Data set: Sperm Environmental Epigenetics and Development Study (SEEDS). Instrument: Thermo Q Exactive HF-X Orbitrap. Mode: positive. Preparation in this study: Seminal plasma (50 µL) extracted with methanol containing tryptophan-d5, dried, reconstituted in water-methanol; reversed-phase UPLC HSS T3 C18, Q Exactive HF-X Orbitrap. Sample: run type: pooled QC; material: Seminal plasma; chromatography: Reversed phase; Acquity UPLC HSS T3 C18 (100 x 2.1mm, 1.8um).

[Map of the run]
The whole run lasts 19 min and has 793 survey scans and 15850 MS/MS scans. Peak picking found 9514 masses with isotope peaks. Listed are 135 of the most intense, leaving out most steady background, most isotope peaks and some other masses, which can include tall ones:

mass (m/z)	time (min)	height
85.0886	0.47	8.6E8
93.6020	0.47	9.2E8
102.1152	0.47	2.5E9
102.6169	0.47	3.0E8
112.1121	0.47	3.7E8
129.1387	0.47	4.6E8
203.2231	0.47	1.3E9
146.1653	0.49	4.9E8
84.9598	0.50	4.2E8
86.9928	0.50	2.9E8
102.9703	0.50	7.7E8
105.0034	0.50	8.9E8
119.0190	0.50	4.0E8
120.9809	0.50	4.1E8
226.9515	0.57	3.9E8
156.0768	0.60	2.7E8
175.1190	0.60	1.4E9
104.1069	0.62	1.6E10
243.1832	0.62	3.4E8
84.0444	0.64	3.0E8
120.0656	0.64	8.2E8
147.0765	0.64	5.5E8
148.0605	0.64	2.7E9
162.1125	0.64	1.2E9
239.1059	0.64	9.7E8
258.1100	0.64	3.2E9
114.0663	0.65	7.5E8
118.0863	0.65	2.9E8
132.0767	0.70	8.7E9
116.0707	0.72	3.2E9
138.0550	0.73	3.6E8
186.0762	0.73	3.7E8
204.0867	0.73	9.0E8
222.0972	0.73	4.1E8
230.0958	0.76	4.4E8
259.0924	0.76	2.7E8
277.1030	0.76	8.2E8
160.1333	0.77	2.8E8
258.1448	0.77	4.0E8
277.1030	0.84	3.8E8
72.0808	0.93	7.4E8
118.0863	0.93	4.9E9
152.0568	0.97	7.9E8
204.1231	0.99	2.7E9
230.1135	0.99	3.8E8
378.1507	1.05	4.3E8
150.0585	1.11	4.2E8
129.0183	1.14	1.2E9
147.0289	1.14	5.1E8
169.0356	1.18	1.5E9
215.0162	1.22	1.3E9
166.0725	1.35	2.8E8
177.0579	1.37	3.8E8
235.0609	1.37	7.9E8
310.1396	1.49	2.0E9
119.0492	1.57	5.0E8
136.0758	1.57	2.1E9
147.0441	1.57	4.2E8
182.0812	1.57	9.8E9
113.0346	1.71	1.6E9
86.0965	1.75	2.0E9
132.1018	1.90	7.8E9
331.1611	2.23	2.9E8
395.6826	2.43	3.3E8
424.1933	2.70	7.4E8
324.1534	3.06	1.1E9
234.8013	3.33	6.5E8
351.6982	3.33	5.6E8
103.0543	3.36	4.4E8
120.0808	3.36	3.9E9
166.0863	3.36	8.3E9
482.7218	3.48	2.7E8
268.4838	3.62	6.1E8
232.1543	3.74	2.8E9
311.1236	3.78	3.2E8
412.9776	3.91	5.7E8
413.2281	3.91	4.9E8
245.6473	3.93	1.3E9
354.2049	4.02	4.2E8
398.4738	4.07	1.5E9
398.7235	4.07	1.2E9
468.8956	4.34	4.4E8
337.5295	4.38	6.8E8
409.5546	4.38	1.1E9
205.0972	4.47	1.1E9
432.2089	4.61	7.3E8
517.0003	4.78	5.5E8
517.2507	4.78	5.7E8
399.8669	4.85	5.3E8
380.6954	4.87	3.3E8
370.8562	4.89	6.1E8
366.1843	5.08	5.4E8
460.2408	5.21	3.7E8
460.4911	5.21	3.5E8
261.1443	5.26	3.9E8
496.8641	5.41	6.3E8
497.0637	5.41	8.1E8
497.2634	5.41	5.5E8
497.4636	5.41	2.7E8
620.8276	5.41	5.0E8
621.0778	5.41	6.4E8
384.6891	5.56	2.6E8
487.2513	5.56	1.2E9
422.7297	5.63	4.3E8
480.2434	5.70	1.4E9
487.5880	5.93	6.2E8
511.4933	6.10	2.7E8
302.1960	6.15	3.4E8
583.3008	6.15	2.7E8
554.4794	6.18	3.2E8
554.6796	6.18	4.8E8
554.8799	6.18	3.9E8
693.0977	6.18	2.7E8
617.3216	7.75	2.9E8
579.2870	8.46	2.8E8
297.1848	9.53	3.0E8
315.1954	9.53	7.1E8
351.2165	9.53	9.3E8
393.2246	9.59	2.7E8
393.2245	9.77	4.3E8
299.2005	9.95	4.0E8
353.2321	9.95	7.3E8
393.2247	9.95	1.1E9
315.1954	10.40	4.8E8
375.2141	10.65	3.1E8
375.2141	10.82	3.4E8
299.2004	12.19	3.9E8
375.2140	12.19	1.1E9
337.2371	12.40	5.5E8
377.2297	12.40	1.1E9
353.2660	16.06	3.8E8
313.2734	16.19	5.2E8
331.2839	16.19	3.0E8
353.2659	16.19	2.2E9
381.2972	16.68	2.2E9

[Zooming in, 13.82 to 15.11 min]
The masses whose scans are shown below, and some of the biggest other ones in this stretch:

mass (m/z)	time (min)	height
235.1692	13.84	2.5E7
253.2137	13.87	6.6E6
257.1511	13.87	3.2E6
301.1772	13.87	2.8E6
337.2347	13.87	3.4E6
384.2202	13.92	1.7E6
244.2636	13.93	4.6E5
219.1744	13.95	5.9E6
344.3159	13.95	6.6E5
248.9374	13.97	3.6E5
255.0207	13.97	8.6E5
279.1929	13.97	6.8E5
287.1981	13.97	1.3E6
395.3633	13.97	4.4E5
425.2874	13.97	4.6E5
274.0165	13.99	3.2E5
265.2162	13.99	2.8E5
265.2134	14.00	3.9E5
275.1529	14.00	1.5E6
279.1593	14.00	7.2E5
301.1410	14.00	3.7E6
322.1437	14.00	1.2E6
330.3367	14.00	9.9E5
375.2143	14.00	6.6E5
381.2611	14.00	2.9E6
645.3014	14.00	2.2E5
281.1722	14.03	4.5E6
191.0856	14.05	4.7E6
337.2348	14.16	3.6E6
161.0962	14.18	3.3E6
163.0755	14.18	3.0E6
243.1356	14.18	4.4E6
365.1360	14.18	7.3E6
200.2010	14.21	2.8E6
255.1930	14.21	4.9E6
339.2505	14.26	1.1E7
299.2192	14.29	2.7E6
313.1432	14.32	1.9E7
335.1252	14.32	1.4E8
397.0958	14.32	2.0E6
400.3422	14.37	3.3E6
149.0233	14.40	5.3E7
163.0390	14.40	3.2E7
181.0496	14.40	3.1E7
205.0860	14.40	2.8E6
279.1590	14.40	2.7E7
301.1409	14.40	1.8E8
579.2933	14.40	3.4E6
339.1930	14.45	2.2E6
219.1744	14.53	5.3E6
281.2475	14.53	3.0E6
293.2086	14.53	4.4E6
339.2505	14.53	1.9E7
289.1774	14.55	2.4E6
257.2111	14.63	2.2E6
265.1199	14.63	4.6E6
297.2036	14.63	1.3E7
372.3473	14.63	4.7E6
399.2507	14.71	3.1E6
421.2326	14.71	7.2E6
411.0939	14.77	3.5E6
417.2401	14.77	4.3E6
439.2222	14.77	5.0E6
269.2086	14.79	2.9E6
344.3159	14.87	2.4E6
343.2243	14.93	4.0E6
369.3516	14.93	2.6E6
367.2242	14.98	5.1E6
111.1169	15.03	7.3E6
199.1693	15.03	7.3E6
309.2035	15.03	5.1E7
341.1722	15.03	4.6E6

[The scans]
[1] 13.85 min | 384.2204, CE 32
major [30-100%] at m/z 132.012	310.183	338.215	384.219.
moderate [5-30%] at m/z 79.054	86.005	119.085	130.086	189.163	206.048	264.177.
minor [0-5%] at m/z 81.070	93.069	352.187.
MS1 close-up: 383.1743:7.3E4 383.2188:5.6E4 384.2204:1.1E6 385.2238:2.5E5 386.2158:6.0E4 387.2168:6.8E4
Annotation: Ion C20H34NO4S+, likely [M+H]+ of C20H33NO4S; structure open.
Fragment ions: m/z 384.219 C20H34NO4S+ (precursor); m/z 338.215 C19H32NO2S+; m/z 310.183 C17H28NO2S+; m/z 206.048 C7H12NO4S+; m/z 189.163 C14H21+; m/z 132.012 C4H6NO2S+; m/z 130.086 C6H12NO2+; m/z 119.085 C9H11+; m/z 93.069 C7H9+; m/z 86.005 C3H4NS+; m/z 81.070 C6H9+; m/z 79.054 C6H7+

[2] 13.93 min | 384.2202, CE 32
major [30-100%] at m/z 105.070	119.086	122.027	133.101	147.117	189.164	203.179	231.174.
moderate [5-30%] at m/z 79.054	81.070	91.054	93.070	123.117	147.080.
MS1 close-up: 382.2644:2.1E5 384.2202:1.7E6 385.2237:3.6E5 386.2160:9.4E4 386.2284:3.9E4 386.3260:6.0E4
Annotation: Ion C20H34NO4S+, likely [M+H]+ of C20H33NO4S; structure open.
Fragment ions: m/z 231.174 C16H23O+; m/z 203.179 C15H23+; m/z 189.164 C14H21+; m/z 147.117 C11H15+; m/z 147.080 C10H11O+; m/z 133.101 C10H13+; m/z 123.117 C9H15+; m/z 122.027 C3H8NO2S+; m/z 119.086 C9H11+; m/z 105.070 C8H9+; m/z 93.070 C7H9+; m/z 91.054 C7H7+; m/z 81.070 C6H9+; m/z 79.054 C6H7+

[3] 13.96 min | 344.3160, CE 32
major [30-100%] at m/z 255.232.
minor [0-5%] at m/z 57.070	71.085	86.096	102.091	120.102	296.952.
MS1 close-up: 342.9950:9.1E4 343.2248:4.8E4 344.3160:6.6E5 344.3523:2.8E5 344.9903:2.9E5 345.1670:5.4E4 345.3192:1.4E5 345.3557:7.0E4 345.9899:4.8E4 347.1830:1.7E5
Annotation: Composition C20H42NO3+; not identified further.
Fragment ions: m/z 255.232 C16H31O2+

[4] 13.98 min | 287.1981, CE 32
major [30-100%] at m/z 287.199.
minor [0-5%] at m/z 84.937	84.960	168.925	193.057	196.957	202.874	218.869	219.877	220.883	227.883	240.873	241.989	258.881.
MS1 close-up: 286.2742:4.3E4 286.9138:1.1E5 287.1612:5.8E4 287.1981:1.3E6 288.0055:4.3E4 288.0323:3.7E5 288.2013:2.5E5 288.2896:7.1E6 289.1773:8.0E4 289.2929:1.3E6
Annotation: Reads as inorganic or metal-containing ion.

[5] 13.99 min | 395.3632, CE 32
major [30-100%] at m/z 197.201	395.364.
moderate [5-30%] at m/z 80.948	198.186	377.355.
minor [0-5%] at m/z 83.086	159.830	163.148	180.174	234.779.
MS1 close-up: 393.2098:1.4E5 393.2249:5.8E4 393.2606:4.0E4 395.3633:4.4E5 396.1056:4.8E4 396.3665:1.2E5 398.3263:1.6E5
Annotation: Composition C24H47N2O2+; not identified further. This scan alone may not settle the call.
Fragment ions: m/z 395.364 C24H47N2O2+ (precursor); m/z 198.186 C12H24NO+; m/z 197.201 C12H25N2+; m/z 163.148 C12H19+; m/z 83.086 C6H11+

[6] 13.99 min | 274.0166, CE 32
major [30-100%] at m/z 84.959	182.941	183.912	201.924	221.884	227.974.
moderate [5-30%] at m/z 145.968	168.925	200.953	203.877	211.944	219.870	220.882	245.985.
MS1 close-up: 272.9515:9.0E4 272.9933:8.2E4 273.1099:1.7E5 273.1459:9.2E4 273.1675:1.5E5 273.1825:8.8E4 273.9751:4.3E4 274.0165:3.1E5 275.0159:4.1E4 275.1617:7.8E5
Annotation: Reads as inorganic or metal-containing ion.

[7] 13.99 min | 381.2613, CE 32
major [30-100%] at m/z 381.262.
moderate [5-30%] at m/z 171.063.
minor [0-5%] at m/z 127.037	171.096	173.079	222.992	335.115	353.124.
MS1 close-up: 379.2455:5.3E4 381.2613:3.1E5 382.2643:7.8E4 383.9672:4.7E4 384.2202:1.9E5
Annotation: Ion C20H38NaO5+, likely [M+Na]+ of C20H38O5; structure open. This scan alone may not settle the call.
Fragment ions: m/z 381.262 C20H38NaO5+ (precursor); m/z 173.079 C6H14NaO4+; m/z 171.063 C6H12NaO4+

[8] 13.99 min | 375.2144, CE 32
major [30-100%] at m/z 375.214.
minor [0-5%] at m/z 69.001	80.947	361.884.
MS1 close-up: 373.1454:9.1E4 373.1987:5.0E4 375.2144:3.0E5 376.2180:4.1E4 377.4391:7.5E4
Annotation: Best ion formula, uncertain: C20H32NaO5+.

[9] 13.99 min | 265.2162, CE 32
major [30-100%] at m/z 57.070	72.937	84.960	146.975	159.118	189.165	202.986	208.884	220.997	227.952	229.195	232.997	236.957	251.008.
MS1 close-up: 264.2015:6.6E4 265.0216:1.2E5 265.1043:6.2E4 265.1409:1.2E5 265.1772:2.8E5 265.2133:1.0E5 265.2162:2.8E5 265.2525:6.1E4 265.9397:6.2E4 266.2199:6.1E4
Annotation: Losses from the precursor: 2 H2O to 229.195. Low-mass fragments fit 57.070 C4H9+. No confident formula. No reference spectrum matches. The spectrum may be mixed.

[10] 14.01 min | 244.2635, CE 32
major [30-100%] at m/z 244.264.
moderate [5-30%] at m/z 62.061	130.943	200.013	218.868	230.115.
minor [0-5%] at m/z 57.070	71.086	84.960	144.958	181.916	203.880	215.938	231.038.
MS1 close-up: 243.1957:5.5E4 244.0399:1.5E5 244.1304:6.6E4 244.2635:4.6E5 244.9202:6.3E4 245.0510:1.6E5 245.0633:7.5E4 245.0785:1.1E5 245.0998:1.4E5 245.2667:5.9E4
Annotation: Composition C15H34NO+; not identified further. This scan alone may not settle the call.

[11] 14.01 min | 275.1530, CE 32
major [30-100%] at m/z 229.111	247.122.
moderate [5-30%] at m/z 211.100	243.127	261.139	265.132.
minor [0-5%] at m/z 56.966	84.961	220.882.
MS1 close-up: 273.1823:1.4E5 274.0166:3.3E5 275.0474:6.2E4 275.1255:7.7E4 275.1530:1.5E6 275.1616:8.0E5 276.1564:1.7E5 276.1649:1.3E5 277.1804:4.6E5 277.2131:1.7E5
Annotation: Reads as metal adduct ion.

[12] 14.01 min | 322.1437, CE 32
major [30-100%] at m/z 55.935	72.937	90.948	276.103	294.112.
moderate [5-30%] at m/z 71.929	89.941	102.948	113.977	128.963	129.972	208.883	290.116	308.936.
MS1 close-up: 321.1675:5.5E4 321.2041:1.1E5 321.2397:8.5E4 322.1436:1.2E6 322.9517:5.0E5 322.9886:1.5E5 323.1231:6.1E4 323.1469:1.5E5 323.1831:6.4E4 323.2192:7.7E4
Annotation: Best ion formula, uncertain: C20H20NO3+. Some main peaks are unassigned, so the spectrum may be mixed.

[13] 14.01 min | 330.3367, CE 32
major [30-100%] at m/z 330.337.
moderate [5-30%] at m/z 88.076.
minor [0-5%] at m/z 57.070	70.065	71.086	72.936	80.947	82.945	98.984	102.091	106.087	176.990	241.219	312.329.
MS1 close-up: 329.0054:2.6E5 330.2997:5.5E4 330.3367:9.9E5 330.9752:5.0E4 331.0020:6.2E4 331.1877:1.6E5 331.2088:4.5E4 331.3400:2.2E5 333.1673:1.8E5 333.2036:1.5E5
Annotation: Composition C20H44NO2+; not identified further.
Fragment ions: m/z 330.337 C20H44NO2+ (precursor); m/z 71.086 C5H11+; m/z 57.070 C4H9+

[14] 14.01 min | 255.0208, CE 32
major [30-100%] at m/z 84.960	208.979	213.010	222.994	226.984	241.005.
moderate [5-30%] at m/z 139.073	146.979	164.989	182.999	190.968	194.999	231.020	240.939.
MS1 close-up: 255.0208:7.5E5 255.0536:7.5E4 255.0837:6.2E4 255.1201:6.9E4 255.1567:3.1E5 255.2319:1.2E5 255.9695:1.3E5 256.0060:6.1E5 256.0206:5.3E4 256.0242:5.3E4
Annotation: Reads as calcium adduct ion (CaC6H15O6S+).

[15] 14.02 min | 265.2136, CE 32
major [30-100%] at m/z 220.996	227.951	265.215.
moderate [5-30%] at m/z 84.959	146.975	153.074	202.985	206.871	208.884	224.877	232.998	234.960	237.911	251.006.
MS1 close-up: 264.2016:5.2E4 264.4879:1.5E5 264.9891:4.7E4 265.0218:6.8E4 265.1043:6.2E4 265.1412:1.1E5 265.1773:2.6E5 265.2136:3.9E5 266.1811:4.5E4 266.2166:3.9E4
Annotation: No confident formula. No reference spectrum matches. The spectrum may be mixed.

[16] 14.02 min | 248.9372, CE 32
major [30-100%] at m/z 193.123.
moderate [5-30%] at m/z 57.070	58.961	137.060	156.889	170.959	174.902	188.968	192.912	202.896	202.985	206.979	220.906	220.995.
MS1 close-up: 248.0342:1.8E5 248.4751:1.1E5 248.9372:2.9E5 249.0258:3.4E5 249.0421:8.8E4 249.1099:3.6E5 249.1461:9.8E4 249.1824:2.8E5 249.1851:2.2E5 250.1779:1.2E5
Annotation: Reads as inorganic or metal-containing ion. The spectrum may be mixed.

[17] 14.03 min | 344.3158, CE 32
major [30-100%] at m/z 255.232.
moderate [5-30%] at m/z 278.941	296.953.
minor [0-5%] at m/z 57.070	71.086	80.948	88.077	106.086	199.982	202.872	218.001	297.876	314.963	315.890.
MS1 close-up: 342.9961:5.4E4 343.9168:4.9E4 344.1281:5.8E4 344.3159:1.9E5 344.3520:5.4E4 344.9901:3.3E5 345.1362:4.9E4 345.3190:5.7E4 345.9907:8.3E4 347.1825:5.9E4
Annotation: Composition C20H42NO3+; not identified further. This scan alone may not settle the call. The spectrum may be mixed.
Fragment ions: m/z 255.232 C16H31O2+; m/z 88.077 C4H10NO+

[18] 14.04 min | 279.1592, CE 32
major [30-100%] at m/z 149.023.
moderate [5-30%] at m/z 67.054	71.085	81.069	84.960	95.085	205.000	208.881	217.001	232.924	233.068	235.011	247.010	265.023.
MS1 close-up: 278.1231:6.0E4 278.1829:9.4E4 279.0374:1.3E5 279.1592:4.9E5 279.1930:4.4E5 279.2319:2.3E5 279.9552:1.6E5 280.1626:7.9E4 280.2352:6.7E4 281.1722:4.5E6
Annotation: Composition C16H23O4+; not identified further.
Ranked candidates for C16H22O4 [M+H]+: Diisobutyl phthalate, CC(C)COC(=O)c1ccccc1C(=O)OCC(C)C: 10%; MEHP, CCCCC(CC)COC(=O)c1ccccc1C(=O)O: 9%; Octyl hydrogen phthalate, CCCCCCCCOC(=O)c1ccccc1C(=O)O: 7%; Dibutyl phthalate, CCCCOC(=O)c1ccccc1C(=O)OCCCC: 4%; 2-Methyl butyl propyl phthalate, CCCOC(=O)c1ccccc1C(=O)OCC(C)CC: 4%; not listed: 66%
Fragment ions: m/z 149.023 C8H5O3+; m/z 95.085 C7H11+; m/z 81.069 C6H9+; m/z 71.085 C5H11+; m/z 67.054 C5H7+

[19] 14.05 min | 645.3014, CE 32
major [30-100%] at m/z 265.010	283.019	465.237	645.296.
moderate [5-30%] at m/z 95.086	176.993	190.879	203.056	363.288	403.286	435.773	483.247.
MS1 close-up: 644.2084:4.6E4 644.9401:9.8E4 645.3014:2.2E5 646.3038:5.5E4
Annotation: Losses from the precursor: C6H10O5 to 483.247, C6H12O6 to 465.237. Low-mass fragments fit 95.086 C7H11+. No confident formula. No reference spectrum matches.

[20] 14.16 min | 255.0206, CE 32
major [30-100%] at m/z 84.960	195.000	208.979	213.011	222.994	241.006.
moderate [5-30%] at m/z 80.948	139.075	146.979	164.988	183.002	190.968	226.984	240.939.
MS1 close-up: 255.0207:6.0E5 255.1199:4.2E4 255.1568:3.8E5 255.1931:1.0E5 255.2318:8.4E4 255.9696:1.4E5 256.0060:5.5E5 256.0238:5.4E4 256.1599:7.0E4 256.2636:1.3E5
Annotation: Reads as calcium adduct ion (CaC6H15O6S+). The spectrum may be mixed.

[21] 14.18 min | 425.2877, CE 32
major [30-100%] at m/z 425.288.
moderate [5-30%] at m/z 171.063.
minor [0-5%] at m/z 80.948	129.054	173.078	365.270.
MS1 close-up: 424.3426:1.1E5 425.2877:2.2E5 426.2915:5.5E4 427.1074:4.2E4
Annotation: Best ion formula, uncertain: C22H42NaO6+.
Fragment ions: m/z 425.288 C22H42NaO6+ (precursor); m/z 365.270 C22H37O4+; m/z 173.078 C6H14NaO4+; m/z 171.063 C6H12NaO4+

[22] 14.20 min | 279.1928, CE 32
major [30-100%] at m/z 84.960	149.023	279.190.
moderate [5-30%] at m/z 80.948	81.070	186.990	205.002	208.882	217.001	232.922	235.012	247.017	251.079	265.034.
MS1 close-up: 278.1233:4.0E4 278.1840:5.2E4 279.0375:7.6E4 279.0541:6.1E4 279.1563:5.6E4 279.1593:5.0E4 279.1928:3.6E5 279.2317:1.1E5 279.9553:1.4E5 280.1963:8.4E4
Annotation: Low-mass fragments fit 81.070 C6H9+. No confident formula. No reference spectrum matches.

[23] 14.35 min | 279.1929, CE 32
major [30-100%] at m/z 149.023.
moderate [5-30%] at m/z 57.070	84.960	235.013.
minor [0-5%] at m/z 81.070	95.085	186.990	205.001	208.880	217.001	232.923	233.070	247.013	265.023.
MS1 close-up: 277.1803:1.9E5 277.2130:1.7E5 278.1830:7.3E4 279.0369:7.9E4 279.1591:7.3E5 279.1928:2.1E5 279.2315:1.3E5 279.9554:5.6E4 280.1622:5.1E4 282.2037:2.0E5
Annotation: Composition C15H28NaO3+; not identified further. Another ion of the same compound would help confirm this. The spectrum may be mixed.

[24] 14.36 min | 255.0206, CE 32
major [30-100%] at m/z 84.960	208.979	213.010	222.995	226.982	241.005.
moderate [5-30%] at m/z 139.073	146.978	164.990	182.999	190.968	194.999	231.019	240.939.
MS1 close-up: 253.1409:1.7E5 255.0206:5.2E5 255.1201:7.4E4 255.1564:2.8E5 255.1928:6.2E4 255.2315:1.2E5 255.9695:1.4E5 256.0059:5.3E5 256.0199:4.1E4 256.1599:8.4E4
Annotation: Reads as calcium adduct ion (CaC6H15O6S+). The spectrum may be mixed.

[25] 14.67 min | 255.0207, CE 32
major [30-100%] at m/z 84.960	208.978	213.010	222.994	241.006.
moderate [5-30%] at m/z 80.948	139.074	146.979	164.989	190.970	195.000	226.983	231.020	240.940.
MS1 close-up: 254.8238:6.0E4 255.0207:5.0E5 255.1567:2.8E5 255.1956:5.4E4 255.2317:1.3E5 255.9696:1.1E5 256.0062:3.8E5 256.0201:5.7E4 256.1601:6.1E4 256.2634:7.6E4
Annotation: Reads as calcium adduct ion (CaC6H15O6S+). The spectrum may be mixed.

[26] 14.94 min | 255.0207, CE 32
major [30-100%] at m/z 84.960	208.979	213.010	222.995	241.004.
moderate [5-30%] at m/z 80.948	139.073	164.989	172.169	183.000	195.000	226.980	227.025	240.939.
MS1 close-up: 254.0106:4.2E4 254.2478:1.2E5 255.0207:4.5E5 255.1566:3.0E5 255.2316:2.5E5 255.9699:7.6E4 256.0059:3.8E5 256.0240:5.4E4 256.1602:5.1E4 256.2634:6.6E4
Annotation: Reads as calcium adduct ion (CaC6H15O6S+). The spectrum may be mixed.

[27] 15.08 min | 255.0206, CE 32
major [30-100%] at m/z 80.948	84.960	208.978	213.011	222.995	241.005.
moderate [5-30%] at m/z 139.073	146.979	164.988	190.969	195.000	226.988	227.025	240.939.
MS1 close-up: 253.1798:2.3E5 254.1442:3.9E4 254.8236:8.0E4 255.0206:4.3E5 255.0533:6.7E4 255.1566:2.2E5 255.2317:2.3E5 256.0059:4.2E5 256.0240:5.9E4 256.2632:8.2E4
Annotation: Reads as calcium adduct ion (CaC6H15O6S+). The spectrum may be mixed.

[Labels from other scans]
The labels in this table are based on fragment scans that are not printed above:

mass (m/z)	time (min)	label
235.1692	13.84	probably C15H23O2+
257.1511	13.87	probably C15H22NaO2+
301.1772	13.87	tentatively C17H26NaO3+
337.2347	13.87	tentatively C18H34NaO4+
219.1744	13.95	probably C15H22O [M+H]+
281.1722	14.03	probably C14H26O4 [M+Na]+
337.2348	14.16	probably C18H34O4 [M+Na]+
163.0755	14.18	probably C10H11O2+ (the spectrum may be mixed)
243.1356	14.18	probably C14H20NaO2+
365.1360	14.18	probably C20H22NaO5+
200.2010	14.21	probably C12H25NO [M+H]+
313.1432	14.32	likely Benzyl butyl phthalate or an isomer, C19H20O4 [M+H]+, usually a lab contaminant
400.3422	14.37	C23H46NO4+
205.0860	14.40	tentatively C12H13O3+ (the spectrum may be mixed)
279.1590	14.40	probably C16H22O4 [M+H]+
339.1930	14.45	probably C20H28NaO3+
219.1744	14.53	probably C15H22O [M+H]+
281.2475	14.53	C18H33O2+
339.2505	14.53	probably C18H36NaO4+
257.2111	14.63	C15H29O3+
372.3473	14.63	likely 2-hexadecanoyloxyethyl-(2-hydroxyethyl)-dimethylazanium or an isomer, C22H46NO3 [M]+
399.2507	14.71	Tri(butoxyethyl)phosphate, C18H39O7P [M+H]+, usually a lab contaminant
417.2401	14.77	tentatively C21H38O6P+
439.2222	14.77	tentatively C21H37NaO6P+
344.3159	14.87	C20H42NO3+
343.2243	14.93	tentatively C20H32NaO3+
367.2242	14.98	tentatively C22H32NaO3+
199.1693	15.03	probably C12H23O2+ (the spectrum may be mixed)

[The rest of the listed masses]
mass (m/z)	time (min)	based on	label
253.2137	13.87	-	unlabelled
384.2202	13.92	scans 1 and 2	probably C20H33NO4S [M+H]+
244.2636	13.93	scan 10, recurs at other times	probably C15H34NO+ (perhaps background, or a peak's tail)
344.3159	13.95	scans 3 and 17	C20H42NO3+
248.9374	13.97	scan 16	probably an inorganic or metal-containing ion
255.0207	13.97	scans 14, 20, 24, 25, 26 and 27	probably a calcium adduct ion
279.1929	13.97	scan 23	probably C15H28NaO3+ (the spectrum may be mixed)
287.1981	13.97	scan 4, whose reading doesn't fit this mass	unlabelled
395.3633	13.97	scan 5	probably C24H47N2O2+
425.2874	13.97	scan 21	tentatively C22H42NaO6+
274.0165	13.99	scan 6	probably an inorganic or metal-containing ion
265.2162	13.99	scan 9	unlabelled
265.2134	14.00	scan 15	unlabelled
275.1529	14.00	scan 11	probably a metal adduct ion
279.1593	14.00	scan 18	C16H23O4+
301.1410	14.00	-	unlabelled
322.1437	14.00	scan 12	tentatively C20H20NO3+ (the spectrum may be mixed)
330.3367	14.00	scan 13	C20H44NO2+
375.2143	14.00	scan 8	tentatively C20H32NaO5+
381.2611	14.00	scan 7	probably C20H38O5 [M+Na]+
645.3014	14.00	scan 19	unlabelled
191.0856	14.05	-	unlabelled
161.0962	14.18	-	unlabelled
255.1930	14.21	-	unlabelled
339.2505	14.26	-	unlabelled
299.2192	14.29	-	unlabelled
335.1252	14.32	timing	probably [M+Na]+ of the molecule that gives 313.1432 (likely Benzyl butyl phthalate or an isomer), usually a lab contaminant
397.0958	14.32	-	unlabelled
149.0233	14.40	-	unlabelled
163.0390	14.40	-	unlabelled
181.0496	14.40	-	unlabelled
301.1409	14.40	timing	probably [M+Na]+ of the molecule that gives 279.1590 (C16H22O4)
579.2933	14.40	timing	probably [2M+Na]+ of the molecule that gives 279.1590 (C16H22O4)
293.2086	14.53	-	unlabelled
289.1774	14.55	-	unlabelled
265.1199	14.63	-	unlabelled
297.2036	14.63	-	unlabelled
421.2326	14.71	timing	probably [M+Na]+ of the molecule that gives 399.2507 (Tri(butoxyethyl)phosphate), usually a lab contaminant
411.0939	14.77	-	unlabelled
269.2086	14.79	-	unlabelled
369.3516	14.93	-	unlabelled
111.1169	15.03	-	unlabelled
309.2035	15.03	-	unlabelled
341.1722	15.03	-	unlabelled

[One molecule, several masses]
- At 14.32 min, 2 masses probably come from one molecule, likely Benzyl butyl phthalate or an isomer (C19H20O4), usually a lab contaminant: 313.1432 [M+H]+ and 335.1252 [M+Na]+.
- At 14.40 min, 3 masses probably come from one molecule, C16H22O4: 279.1590 [M+H]+, 301.1409 [M+Na]+ and 579.2933 [2M+Na]+.
- At 14.71 min, 2 masses probably come from one molecule, Tri(butoxyethyl)phosphate (C18H39O7P), usually a lab contaminant: 399.2507 [M+H]+ and 421.2326 [M+Na]+.